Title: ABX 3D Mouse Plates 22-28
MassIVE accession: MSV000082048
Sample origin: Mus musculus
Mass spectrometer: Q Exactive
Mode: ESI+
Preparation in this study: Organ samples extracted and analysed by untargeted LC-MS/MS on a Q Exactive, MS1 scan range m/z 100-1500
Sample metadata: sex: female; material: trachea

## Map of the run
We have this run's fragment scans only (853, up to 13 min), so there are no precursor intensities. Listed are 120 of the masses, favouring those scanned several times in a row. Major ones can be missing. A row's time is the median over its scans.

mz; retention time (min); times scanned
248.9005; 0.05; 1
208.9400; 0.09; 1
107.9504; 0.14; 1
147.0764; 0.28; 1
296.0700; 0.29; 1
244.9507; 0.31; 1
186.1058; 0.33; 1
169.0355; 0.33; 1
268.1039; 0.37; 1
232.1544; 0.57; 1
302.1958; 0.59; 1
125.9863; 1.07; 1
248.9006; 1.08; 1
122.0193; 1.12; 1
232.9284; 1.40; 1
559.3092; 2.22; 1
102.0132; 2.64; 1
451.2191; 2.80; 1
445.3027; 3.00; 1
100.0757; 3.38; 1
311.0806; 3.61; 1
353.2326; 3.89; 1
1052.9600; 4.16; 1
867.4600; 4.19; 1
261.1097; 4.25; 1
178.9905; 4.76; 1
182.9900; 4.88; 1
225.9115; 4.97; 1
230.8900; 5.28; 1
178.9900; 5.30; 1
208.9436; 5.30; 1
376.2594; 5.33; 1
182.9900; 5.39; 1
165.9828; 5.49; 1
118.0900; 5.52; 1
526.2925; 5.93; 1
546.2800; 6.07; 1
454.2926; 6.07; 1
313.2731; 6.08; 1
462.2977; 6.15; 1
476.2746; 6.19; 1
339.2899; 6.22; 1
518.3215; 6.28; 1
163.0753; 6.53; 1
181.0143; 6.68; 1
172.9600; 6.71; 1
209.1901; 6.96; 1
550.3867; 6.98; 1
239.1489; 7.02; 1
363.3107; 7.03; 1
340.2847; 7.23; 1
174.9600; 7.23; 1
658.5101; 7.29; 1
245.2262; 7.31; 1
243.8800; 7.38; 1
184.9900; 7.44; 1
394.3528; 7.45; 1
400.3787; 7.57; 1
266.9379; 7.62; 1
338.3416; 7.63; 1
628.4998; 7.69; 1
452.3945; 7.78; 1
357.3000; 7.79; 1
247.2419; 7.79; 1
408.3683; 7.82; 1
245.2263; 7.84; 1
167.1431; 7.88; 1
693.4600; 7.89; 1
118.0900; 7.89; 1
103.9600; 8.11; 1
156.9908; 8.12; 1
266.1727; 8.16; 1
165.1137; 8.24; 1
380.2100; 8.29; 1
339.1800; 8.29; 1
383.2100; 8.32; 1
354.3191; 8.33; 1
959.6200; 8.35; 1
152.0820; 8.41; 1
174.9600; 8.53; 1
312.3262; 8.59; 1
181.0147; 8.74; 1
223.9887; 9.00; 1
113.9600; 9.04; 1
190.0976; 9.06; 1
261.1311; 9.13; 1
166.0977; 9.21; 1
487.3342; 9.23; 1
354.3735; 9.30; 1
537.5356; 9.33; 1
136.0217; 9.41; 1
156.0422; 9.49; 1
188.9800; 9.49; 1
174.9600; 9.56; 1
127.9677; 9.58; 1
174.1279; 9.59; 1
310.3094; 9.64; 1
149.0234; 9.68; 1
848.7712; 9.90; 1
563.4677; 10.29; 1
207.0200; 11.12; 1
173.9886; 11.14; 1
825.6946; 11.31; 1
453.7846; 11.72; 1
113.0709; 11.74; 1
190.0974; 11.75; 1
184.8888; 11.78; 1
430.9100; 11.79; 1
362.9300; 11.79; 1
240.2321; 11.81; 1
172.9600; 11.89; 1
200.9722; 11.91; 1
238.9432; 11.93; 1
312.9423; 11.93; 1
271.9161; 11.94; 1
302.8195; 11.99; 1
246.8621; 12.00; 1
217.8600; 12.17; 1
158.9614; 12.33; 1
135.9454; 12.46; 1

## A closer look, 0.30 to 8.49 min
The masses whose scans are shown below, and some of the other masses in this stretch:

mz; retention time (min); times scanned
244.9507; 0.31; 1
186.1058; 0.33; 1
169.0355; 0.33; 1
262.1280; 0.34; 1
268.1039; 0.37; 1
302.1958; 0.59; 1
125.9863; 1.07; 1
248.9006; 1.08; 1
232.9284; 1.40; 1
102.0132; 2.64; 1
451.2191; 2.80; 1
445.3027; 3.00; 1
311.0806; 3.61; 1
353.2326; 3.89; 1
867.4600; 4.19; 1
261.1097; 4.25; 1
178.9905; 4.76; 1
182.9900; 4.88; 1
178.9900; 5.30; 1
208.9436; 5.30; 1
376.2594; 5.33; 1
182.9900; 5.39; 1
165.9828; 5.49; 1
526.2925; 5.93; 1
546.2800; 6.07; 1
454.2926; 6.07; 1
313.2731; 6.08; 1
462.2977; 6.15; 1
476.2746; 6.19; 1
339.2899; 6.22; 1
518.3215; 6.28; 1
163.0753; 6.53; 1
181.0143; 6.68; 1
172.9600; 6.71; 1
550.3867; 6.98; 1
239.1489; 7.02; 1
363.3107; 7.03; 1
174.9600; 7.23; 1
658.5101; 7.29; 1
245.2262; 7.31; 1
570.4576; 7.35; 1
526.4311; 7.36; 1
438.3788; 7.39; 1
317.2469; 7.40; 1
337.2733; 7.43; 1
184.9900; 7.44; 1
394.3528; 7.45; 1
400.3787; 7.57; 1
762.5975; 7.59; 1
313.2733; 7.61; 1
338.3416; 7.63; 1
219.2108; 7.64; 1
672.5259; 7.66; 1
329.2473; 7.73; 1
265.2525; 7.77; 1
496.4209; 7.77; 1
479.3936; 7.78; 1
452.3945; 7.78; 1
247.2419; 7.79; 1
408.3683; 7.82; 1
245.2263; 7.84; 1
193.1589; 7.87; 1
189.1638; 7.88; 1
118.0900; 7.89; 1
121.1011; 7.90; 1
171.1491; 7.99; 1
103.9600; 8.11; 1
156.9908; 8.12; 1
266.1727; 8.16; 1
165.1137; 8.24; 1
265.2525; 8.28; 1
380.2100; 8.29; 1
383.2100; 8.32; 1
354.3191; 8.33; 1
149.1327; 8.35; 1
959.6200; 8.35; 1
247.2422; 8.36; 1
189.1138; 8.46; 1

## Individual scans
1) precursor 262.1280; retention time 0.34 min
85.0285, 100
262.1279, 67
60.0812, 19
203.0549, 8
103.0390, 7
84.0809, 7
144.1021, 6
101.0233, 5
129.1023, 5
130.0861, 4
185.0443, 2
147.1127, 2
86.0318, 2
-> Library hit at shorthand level: CAR 4:1;O2 | C11H19NO6 | [M+H]+.
Annotated peaks: 262.1279 precursor | 203.0549 C8H11O6+ loss of C3H9N | 185.0443 C8H9O5+ | 144.1021 C7H14NO2+ loss of C4H6O4 | 103.0390 C4H7O3+ loss of C7H13NO3 | 101.0233 C4H5O3+ loss of C7H15NO3 | 85.0285 C4H5O2+ loss of C7H15NO4 | 60.0812 C3H10N+

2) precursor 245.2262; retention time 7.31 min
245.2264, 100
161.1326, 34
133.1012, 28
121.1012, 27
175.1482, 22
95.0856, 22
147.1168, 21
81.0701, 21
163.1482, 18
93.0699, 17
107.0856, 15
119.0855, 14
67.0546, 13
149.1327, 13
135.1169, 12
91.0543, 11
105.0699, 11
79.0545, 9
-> The ion is C18H29+.
Annotated peaks: 245.2264 precursor | 175.1482 C13H19+ loss of C5H10 | 163.1482 C12H19+ loss of C6H10 | 161.1326 C12H17+ loss of C6H12 | 149.1327 C11H17+ loss of C7H12 | 147.1168 C11H15+ loss of C7H14 | 135.1169 C10H15+ loss of C8H14 | 133.1012 C10H13+ loss of C8H16 | 121.1012 C9H13+ loss of C9H16 | 119.0855 C9H11+ loss of C9H18 | 107.0856 C8H11+ loss of C10H18 | 105.0699 C8H9+ loss of C10H20 | 95.0856 C7H11+ loss of C11H18 | 93.0699 C7H9+ loss of C11H20 | 91.0543 C7H7+ loss of C11H22 | 81.0701 C6H9+ loss of C12H20 | 79.0545 C6H7+ loss of C12H22 | 67.0546 C5H7+ loss of C13H22

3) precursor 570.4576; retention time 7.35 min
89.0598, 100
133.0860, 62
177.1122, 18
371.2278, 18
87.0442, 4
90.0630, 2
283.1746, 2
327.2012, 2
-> C29H64NO9+; most likely C29H60O9 as [M+NH4]+. No structure assigned.
Annotated peaks: 371.2278 C16H35O9+ loss of C13H29N | 177.1122 C8H17O4+ | 133.0860 C6H13O3+ | 89.0598 C4H9O2+
Structure candidates for C29H60O9 [M+NH4]+, most likely first: 26% CCCCCCCCCCCC(C)OCCOCCOCCOCCOCCOCCOCCOCCO | 14% CCCCCCCCCCCCCOCCOCCOCCOCCOCCOCCOCCOCCO | 4% CCCCCCCCCCC(CC)OCCOCCOCCOCCOCCOCCOCCOCCO (in silico) | 3% CCCCCCC(CCCCCC)OCCOCCOCCOCCOCCOCCOCCOCCO (in silico) | 53% not listed

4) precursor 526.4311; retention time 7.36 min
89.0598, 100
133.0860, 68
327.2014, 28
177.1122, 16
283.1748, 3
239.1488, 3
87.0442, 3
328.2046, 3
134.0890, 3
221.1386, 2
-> C27H60NO8+; most likely C27H56O8 as [M+NH4]+. No structure assigned.
Annotated peaks: 327.2014 C14H31O8+ loss of C13H29N
Structure candidates for C27H56O8 [M+NH4]+, most likely first: 19% CCCCCCCCCCCCCOCCOCCOCCOCCOCCOCCOCCO | 10% CCCCCCCCCCCC(C)OCCOCCOCCOCCOCCOCCOCCO (in silico) | 71% not listed

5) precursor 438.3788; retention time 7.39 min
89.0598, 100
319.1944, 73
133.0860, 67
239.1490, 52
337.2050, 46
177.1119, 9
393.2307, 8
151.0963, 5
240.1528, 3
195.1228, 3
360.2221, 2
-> C23H52NO6+; most likely C23H48O6 as [M+NH4]+. No structure assigned.
Annotated peaks: 239.1490 C10H23O6+ loss of C13H29N | 151.0963 C6H15O4+
Structure candidates for C23H48O6 [M+NH4]+, most likely first: 14% 2-[2-[2-[2-(2-tridecoxyethoxy)ethoxy]ethoxy]ethoxy]ethanol, CCCCCCCCCCCCCOCCOCCOCCOCCOCCO | 9% CCCCCCCCCCCC(C)OCCOCCOCCOCCOCCO (in silico) | 3% CCCCCCCC(CCCCC)OCCOCCOCCOCCOCCO | 74% not listed

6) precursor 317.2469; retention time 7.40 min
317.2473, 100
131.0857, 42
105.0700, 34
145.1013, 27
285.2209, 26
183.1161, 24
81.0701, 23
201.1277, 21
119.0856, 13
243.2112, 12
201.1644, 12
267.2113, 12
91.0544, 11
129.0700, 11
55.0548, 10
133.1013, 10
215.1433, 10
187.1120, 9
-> The ion is C21H33O2+.
Annotated peaks: 317.2473 precursor | 285.2209 C20H29O+ loss of CH4O | 267.2113 C20H27+ | 243.2112 C18H27+ loss of C3H6O2 | 215.1433 C15H19O+ loss of C6H14O | 201.1644 C15H21+ loss of C6H12O2 | 201.1277 C14H17O+ loss of C7H16O | 187.1120 C13H15O+ loss of C8H18O | 145.1013 C11H13+ loss of C10H20O2 | 133.1013 C10H13+ loss of C11H20O2 | 131.0857 C10H11+ loss of C11H22O2 | 129.0700 C10H9+ loss of C11H24O2 | 119.0856 C9H11+ loss of C12H22O2 | 105.0700 C8H9+ | 91.0544 C7H7+ | 81.0701 C6H9+ | 55.0548 C4H7+

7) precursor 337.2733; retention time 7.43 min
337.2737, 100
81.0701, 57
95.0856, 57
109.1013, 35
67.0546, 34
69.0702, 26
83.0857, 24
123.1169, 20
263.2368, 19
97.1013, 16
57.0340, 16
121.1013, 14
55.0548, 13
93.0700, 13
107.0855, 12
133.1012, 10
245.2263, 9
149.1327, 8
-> The ion is C21H37O3+.
Annotated peaks: 337.2737 precursor | 263.2368 C18H31O+ loss of C3H6O2 | 245.2263 C18H29+ loss of C3H8O3 | 149.1327 C11H17+ loss of C10H20O3 | 133.1012 C10H13+ | 123.1169 C9H15+ | 121.1013 C9H13+ | 109.1013 C8H13+ | 107.0855 C8H11+ | 97.1013 C7H13+ | 95.0856 C7H11+ | 93.0700 C7H9+ | 83.0857 C6H11+ | 81.0701 C6H9+ | 69.0702 C5H9+ | 67.0546 C5H7+ | 57.0340 C3H5O+ | 55.0548 C4H7+

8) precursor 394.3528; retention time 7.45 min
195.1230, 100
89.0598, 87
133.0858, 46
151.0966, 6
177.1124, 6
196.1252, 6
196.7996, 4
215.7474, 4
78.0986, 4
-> C21H48NO5+; most likely C21H44O5 as [M+NH4]+. No structure assigned.
Annotated peaks: 195.1230 C8H19O5+ loss of C13H29N | 151.0966 C6H15O4+
Structure candidates for C21H44O5 [M+NH4]+, most likely first: 13% 2-[2-[2-(2-tridecoxyethoxy)ethoxy]ethoxy]ethanol, CCCCCCCCCCCCCOCCOCCOCCOCCO | 6% 2-[2-[2-(2-tridecan-7-yloxyethoxy)ethoxy]ethoxy]ethanol, CCCCCCC(CCCCCC)OCCOCCOCCOCCO | 4% CCCCCCCCCCCC(C)OCCOCCOCCOCCO (in silico) | 77% not listed

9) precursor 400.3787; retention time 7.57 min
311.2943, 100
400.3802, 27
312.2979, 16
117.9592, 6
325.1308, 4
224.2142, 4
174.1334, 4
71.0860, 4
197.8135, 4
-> The ion is C24H50NO3+.
Annotated peaks: 400.3802 precursor | 311.2943 C20H39O2+ loss of C4H11NO
Structure candidates for C24H50NO3 [M]+, most likely first: 40% 2-hydroxyethyl-dimethyl-(2-octadecanoyloxyethyl)azanium, CCCCCCCCCCCCCCCCCC(=O)OCC[N+](C)(C)CCO | 60% not listed

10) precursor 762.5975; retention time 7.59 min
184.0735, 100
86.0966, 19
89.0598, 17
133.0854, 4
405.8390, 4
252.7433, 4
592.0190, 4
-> phosphatidylcholine; PC 34:0; C42H84NO8P; [M+H]+.
Annotated peaks: 184.0735 C5H15NO4P+ | 86.0966 C5H12N+

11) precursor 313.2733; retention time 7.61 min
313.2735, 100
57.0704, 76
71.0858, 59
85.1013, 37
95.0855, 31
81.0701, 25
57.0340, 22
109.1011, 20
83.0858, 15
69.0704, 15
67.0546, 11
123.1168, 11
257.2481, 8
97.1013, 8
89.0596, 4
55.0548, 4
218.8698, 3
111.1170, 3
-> The ion is C19H37O3+. Likely class: Glycerolipids.
Annotated peaks: 313.2735 precursor | 257.2481 C16H33O2+ loss of C3H4O | 123.1168 C9H15+ loss of C10H22O3 | 109.1011 C8H13+ | 97.1013 C7H13+ | 95.0855 C7H11+ | 85.1013 C6H13+ | 83.0858 C6H11+ | 81.0701 C6H9+ | 71.0858 C5H11+ | 69.0704 C5H9+ | 67.0546 C5H7+ | 57.0704 C4H9+ | 57.0340 C3H5O+ | 55.0548 C4H7+

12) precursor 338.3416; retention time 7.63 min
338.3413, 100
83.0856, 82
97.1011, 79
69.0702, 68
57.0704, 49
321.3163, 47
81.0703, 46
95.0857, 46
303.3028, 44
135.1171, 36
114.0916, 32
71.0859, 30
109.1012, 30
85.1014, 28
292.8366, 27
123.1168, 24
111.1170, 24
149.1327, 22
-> [M+H]+ of FA 22:1 amide, C22H43NO; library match, given at the level the spectrum supports.
Annotated peaks: 338.3413 precursor | 321.3163 C22H41O+ loss of NH3 | 149.1327 C11H17+ | 135.1171 C10H15+ | 123.1168 C9H15+ | 114.0916 C6H12NO+ | 111.1170 C8H15+ | 109.1012 C8H13+ | 97.1011 C7H13+ | 95.0857 C7H11+ | 85.1014 C6H13+ | 83.0856 C6H11+ | 81.0703 C6H9+ | 71.0859 C5H11+ | 69.0702 C5H9+ | 57.0704 C4H9+

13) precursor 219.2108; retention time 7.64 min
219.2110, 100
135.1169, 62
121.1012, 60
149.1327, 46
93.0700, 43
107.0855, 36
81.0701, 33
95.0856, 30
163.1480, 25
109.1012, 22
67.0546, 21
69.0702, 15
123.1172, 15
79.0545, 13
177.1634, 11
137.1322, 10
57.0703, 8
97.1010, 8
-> The ion is C16H27+.
Annotated peaks: 219.2110 precursor | 177.1634 C13H21+ loss of C3H6 | 163.1480 C12H19+ loss of C4H8 | 149.1327 C11H17+ loss of C5H10 | 137.1322 C10H17+ loss of C6H10 | 135.1169 C10H15+ loss of C6H12 | 123.1172 C9H15+ loss of C7H12 | 121.1012 C9H13+ loss of C7H14 | 109.1012 C8H13+ loss of C8H14 | 107.0855 C8H11+ loss of C8H16 | 97.1010 C7H13+ loss of C9H14 | 95.0856 C7H11+ loss of C9H16 | 93.0700 C7H9+ loss of C9H18 | 81.0701 C6H9+ loss of C10H18 | 79.0545 C6H7+ loss of C10H20 | 69.0702 C5H9+ loss of C11H18 | 67.0546 C5H7+ loss of C11H20 | 57.0703 C4H9+ loss of C12H18

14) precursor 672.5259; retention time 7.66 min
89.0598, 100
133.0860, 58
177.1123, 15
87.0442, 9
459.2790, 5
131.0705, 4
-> C34H74NO11+; most likely C34H70O11 as [M+NH4]+. No structure assigned. Likely class: Organooxygen compounds.
Annotated peaks: 459.2790 C20H43O11+ | 177.1123 C8H17O4+ | 133.0860 C6H13O3+ | 89.0598 C4H9O2+ | 87.0442 C4H7O2+
Structure candidates for C34H70O11 [M+NH4]+, most likely first: 28% CCCCCCCCCCCCCCOCCOCCOCCOCCOCCOCCOCCOCCOCCOCCO | 5% CCCCCCCCCCCCC(C)OCCOCCOCCOCCOCCOCCOCCOCCOCCOCCO (in silico) | 67% not listed

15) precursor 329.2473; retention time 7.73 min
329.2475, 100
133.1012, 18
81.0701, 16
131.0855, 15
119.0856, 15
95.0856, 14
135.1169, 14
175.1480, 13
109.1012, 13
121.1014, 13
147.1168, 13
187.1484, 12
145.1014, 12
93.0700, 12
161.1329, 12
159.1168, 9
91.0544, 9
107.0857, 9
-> The ion is C22H33O2+. Likely class: Fatty Acyls.
Annotated peaks: 329.2475 precursor | 187.1484 C14H19+ loss of C8H14O2 | 175.1480 C13H19+ loss of C9H14O2 | 161.1329 C12H17+ loss of C10H16O2 | 159.1168 C12H15+ loss of C10H18O2 | 147.1168 C11H15+ loss of C11H18O2 | 145.1014 C11H13+ loss of C11H20O2 | 135.1169 C10H15+ loss of C12H18O2 | 133.1012 C10H13+ loss of C12H20O2 | 131.0855 C10H11+ loss of C12H22O2 | 121.1014 C9H13+ | 119.0856 C9H11+ | 109.1012 C8H13+ | 107.0857 C8H11+ | 95.0856 C7H11+ | 93.0700 C7H9+ | 91.0544 C7H7+ | 81.0701 C6H9+

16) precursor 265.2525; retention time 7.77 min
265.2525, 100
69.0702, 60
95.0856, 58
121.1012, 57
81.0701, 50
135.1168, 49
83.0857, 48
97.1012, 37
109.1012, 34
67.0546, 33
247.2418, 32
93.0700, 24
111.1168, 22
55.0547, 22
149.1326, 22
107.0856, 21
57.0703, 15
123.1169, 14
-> The ion is C18H33O+.
Annotated peaks: 265.2525 precursor | 247.2418 C18H31+ loss of H2O | 149.1326 C11H17+ loss of C7H16O | 135.1168 C10H15+ loss of C8H18O | 123.1169 C9H15+ loss of C9H18O | 121.1012 C9H13+ loss of C9H20O | 111.1168 C8H15+ loss of C10H18O | 109.1012 C8H13+ loss of C10H20O | 107.0856 C8H11+ loss of C10H22O | 97.1012 C7H13+ loss of C11H20O | 95.0856 C7H11+ loss of C11H22O | 93.0700 C7H9+ loss of C11H24O | 83.0857 C6H11+ loss of C12H22O | 81.0701 C6H9+ loss of C12H24O | 69.0702 C5H9+ loss of C13H24O | 67.0546 C5H7+ loss of C13H26O | 57.0703 C4H9+ | 55.0547 C4H7+

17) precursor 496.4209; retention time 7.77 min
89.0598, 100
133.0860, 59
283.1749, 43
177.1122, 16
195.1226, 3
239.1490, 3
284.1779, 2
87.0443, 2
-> C26H58NO7+; most likely C26H54O7 as [M+NH4]+. No structure assigned.
Annotated peaks: 283.1749 C12H27O7+

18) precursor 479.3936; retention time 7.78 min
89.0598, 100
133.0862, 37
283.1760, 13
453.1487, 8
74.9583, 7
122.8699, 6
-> Comes out with scan 17, and the two masses fit one molecule, C26H54O7, as [M+NH4]+ there and [M+H]+ here. That would make the ion C26H55O7+.
Annotated peaks: 283.1760 C12H27O7+ loss of C14H28
Structure candidates for C26H54O7 [M+H]+, most likely first: 29% 3,6,9,12,15,18-Hexaoxadotriacontan-1-ol, CCCCCCCCCCCCCCOCCOCCOCCOCCOCCOCCO | 5% CCCCCCCCCCCCC(C)OCCOCCOCCOCCOCCOCCO (in silico) | 66% not listed

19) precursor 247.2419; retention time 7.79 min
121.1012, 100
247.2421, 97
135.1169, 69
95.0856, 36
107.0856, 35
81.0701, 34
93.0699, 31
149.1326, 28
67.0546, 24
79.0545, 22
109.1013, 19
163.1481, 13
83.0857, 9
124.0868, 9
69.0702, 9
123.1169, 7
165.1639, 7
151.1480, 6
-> The ion is C18H31+.
Annotated peaks: 247.2421 precursor | 165.1639 C12H21+ loss of C6H10 | 163.1481 C12H19+ loss of C6H12 | 151.1480 C11H19+ loss of C7H12 | 149.1326 C11H17+ loss of C7H14 | 135.1169 C10H15+ loss of C8H16 | 123.1169 C9H15+ loss of C9H16 | 121.1012 C9H13+ loss of C9H18 | 109.1013 C8H13+ loss of C10H18 | 107.0856 C8H11+ loss of C10H20 | 95.0856 C7H11+ loss of C11H20 | 93.0699 C7H9+ loss of C11H22 | 83.0857 C6H11+ loss of C12H20 | 81.0701 C6H9+ loss of C12H22 | 79.0545 C6H7+ loss of C12H24 | 69.0702 C5H9+ loss of C13H22 | 67.0546 C5H7+ loss of C13H24

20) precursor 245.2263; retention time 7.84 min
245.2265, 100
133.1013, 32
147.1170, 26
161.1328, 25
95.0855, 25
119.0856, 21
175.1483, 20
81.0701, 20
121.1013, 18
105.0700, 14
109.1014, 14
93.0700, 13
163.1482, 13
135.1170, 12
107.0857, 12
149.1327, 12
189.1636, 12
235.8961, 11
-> The ion is C18H29+.
Annotated peaks: 245.2265 precursor | 189.1636 C14H21+ loss of C4H8 | 175.1483 C13H19+ loss of C5H10 | 163.1482 C12H19+ loss of C6H10 | 161.1328 C12H17+ loss of C6H12 | 149.1327 C11H17+ loss of C7H12 | 147.1170 C11H15+ loss of C7H14 | 135.1170 C10H15+ loss of C8H14 | 133.1013 C10H13+ loss of C8H16 | 121.1013 C9H13+ loss of C9H16 | 119.0856 C9H11+ loss of C9H18 | 109.1014 C8H13+ loss of C10H16 | 107.0857 C8H11+ loss of C10H18 | 105.0700 C8H9+ loss of C10H20 | 95.0855 C7H11+ loss of C11H18 | 93.0700 C7H9+ loss of C11H20 | 81.0701 C6H9+ loss of C12H20

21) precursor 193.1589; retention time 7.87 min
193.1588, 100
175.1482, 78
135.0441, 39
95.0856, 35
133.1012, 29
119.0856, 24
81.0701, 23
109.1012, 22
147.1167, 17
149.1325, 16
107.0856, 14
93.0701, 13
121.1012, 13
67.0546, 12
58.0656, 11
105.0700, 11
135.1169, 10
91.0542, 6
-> The ion is C13H21O+.
Annotated peaks: 193.1588 precursor | 175.1482 C13H19+ loss of H2O | 149.1325 C11H17+ loss of C2H4O | 147.1167 C11H15+ loss of C2H6O | 135.1169 C10H15+ loss of C3H6O | 133.1012 C10H13+ loss of C3H8O | 121.1012 C9H13+ loss of C4H8O | 119.0856 C9H11+ loss of C4H10O | 109.1012 C8H13+ loss of C5H8O | 107.0856 C8H11+ loss of C5H10O | 105.0700 C8H9+ loss of C5H12O | 95.0856 C7H11+ loss of C6H10O | 93.0701 C7H9+ loss of C6H12O | 91.0542 C7H7+ loss of C6H14O | 81.0701 C6H9+ loss of C7H12O | 67.0546 C5H7+ loss of C8H14O

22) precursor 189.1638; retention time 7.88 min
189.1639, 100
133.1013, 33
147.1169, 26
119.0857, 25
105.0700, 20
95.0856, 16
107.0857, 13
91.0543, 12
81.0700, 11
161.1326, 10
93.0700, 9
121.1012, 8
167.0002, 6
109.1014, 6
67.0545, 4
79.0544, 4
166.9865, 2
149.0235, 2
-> The ion is C14H21+.
Annotated peaks: 189.1639 precursor | 161.1326 C12H17+ loss of C2H4 | 147.1169 C11H15+ loss of C3H6 | 133.1013 C10H13+ loss of C4H8 | 121.1012 C9H13+ loss of C5H8 | 119.0857 C9H11+ loss of C5H10 | 109.1014 C8H13+ loss of C6H8 | 107.0857 C8H11+ loss of C6H10 | 105.0700 C8H9+ loss of C6H12 | 95.0856 C7H11+ loss of C7H10 | 93.0700 C7H9+ loss of C7H12 | 91.0543 C7H7+ loss of C7H14 | 81.0700 C6H9+ loss of C8H12 | 79.0544 C6H7+ loss of C8H14 | 67.0545 C5H7+ loss of C9H14

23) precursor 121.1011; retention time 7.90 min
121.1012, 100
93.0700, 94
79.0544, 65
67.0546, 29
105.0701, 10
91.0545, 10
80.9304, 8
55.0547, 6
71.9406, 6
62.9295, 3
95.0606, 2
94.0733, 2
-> The ion is C9H13+.
Annotated peaks: 121.1012 precursor | 105.0701 C8H9+ loss of CH4 | 93.0700 C7H9+ loss of C2H4 | 91.0545 C7H7+ loss of C2H6 | 79.0544 C6H7+ loss of C3H6 | 67.0546 C5H7+ loss of C4H6 | 55.0547 C4H7+ loss of C5H6

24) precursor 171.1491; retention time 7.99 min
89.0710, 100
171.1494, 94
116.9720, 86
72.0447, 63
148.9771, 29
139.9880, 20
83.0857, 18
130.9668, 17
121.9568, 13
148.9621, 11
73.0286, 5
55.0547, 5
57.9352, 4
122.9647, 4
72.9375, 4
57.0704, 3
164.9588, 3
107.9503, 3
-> C9H19N2O+; most likely C9H18N2O as [M+H]+. No structure assigned.
Annotated peaks: 171.1494 precursor | 89.0710 C3H9N2O+ loss of C6H10 | 83.0857 C6H11+ loss of C3H8N2O | 72.0447 C3H6NO+ loss of C6H13N | 55.0547 C4H7+ loss of C5H12N2O
Structure candidates for C9H18N2O [M+H]+, most likely first: 34% 3-Cyclohexyl-1,1-dimethylurea, CN(C)C(=O)NC1CCCCC1 | 4% 1-Cyclohexyl-3-ethylurea, CCNC(=O)NC1CCCCC1 | 62% not listed

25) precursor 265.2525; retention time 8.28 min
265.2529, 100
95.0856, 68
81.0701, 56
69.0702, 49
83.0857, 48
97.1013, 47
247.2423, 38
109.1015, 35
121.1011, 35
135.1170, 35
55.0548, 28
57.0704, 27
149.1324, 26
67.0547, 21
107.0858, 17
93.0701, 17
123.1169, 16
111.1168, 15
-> The ion is C18H33O+.
Annotated peaks: 265.2529 precursor | 247.2423 C18H31+ loss of H2O | 149.1324 C11H17+ loss of C7H16O | 135.1170 C10H15+ loss of C8H18O | 123.1169 C9H15+ loss of C9H18O | 121.1011 C9H13+ loss of C9H20O | 111.1168 C8H15+ loss of C10H18O | 109.1015 C8H13+ loss of C10H20O | 107.0858 C8H11+ loss of C10H22O | 97.1013 C7H13+ loss of C11H20O | 95.0856 C7H11+ loss of C11H22O | 93.0701 C7H9+ loss of C11H24O | 83.0857 C6H11+ loss of C12H22O | 81.0701 C6H9+ loss of C12H24O | 69.0702 C5H9+ loss of C13H24O | 67.0547 C5H7+ loss of C13H26O | 57.0704 C4H9+ | 55.0548 C4H7+

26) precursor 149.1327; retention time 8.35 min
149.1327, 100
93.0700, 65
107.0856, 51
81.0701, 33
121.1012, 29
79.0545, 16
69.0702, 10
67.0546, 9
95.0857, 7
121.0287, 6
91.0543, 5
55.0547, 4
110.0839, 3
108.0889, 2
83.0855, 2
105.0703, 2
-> The ion is C11H17+.
Annotated peaks: 149.1327 precursor | 121.1012 C9H13+ loss of C2H4 | 107.0856 C8H11+ loss of C3H6 | 95.0857 C7H11+ loss of C4H6 | 93.0700 C7H9+ loss of C4H8 | 91.0543 C7H7+ loss of C4H10 | 81.0701 C6H9+ loss of C5H8 | 79.0545 C6H7+ loss of C5H10 | 69.0702 C5H9+ loss of C6H8 | 67.0546 C5H7+ loss of C6H10 | 55.0547 C4H7+ loss of C7H10

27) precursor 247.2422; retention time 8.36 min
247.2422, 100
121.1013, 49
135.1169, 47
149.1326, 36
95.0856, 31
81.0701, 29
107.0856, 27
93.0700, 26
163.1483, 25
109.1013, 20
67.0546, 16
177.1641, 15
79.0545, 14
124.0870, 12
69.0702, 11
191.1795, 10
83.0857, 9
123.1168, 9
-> The ion is C18H31+.
Annotated peaks: 247.2422 precursor | 191.1795 C14H23+ loss of C4H8 | 177.1641 C13H21+ loss of C5H10 | 163.1483 C12H19+ loss of C6H12 | 149.1326 C11H17+ loss of C7H14 | 135.1169 C10H15+ loss of C8H16 | 123.1168 C9H15+ loss of C9H16 | 121.1013 C9H13+ loss of C9H18 | 109.1013 C8H13+ loss of C10H18 | 107.0856 C8H11+ loss of C10H20 | 95.0856 C7H11+ loss of C11H20 | 93.0700 C7H9+ loss of C11H22 | 83.0857 C6H11+ loss of C12H20 | 81.0701 C6H9+ loss of C12H22 | 79.0545 C6H7+ loss of C12H24 | 69.0702 C5H9+ loss of C13H22 | 67.0546 C5H7+ loss of C13H24

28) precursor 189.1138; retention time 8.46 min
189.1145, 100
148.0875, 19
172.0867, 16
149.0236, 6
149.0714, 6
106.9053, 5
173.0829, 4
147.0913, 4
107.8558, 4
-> The ion is C10H13N4+.
Annotated peaks: 189.1145 precursor | 173.0829 C9H9N4+ loss of CH4 | 172.0867 C10H10N3+ loss of NH3 | 148.0875 C8H10N3+ loss of C2H3N | 147.0913 C9H11N2+ loss of CH2N2

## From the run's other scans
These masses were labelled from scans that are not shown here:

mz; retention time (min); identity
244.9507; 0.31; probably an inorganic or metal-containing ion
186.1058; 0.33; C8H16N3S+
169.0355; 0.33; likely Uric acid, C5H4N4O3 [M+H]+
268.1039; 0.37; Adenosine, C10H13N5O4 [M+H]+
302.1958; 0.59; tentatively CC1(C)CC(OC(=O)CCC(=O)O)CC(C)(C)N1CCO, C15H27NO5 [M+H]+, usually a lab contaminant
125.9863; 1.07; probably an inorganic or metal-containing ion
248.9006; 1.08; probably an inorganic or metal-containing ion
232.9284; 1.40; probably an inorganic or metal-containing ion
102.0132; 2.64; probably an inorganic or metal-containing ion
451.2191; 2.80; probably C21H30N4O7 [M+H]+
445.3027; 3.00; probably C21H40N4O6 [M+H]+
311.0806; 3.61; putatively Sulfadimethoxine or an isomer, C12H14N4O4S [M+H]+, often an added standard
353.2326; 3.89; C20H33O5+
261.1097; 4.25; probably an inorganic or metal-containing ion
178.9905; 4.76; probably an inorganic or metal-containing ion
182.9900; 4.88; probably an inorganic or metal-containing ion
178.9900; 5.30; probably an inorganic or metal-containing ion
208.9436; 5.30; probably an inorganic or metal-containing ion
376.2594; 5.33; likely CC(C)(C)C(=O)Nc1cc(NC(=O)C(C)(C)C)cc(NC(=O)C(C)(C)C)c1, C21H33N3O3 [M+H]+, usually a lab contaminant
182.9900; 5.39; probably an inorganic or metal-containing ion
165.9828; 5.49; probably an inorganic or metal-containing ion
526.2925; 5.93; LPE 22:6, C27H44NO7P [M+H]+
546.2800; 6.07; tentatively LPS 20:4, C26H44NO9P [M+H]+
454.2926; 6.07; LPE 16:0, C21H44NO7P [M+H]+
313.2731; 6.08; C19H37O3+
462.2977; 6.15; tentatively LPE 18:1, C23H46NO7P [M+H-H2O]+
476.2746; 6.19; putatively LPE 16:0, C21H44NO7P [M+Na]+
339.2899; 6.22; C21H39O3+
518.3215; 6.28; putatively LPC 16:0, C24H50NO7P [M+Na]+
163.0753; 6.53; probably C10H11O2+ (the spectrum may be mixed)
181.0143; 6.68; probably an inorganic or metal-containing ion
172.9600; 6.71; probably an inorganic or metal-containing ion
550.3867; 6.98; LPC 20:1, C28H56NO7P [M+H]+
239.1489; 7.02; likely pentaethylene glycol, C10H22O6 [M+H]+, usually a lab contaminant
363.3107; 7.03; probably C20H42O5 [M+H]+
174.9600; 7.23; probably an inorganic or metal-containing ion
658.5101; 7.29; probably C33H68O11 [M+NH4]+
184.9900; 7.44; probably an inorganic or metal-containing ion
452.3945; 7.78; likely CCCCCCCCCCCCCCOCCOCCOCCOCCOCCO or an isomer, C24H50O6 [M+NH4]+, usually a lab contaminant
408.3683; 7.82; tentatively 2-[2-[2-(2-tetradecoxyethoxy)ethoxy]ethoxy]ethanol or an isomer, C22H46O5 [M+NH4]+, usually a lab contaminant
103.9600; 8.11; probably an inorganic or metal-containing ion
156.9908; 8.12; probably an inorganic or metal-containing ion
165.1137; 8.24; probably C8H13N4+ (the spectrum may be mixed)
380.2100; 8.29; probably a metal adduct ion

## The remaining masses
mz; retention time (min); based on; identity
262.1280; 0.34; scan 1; putatively CAR 4:1;O2, C11H19NO6 [M+H]+
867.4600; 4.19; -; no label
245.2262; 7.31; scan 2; C18H29+
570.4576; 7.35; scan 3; probably C29H60O9 [M+NH4]+, in a PEG-type series, so probably a contaminant
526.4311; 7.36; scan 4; probably C27H56O8 [M+NH4]+, in a PEG-type series, so probably a contaminant
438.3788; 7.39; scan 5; probably C23H48O6 [M+NH4]+, in a PEG-type series, so probably a contaminant
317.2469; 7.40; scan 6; C21H33O2+
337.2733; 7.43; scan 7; C21H37O3+
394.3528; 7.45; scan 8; probably C21H44O5 [M+NH4]+, in a PEG-type series, so probably a contaminant
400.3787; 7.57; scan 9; C24H50NO3+
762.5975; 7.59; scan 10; PC 34:0, C42H84NO8P [M+H]+
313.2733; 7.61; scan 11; C19H37O3+
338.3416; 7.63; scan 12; putatively FA 22:1 amide, C22H43NO [M+H]+, usually a lab contaminant
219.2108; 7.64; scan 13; C16H27+
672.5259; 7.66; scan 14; probably C34H70O11 [M+NH4]+, in a PEG-type series, so probably a contaminant
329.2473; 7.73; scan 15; C22H33O2+
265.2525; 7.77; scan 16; C18H33O+
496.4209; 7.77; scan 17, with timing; probably [M+NH4]+ of the molecule that gives 479.3936 (C26H54O7)
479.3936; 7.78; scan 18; probably C26H54O7 [M+H]+
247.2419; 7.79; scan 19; C18H31+
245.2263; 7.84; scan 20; C18H29+
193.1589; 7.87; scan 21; C13H21O+
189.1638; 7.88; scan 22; C14H21+
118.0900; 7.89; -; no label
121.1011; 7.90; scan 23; C9H13+
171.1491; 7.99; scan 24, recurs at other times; probably C9H18N2O [M+H]+ (perhaps background, or a peak's tail)
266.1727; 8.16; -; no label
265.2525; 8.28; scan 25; C18H33O+
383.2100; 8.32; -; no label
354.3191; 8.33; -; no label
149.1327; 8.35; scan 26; C11H17+
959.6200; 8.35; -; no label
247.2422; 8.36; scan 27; C18H31+
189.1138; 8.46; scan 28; C10H13N4+

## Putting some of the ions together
- At 7.78 min, 2 masses probably come from one molecule, C26H54O7: 479.3936 [M+H]+ and 496.4209 [M+NH4]+.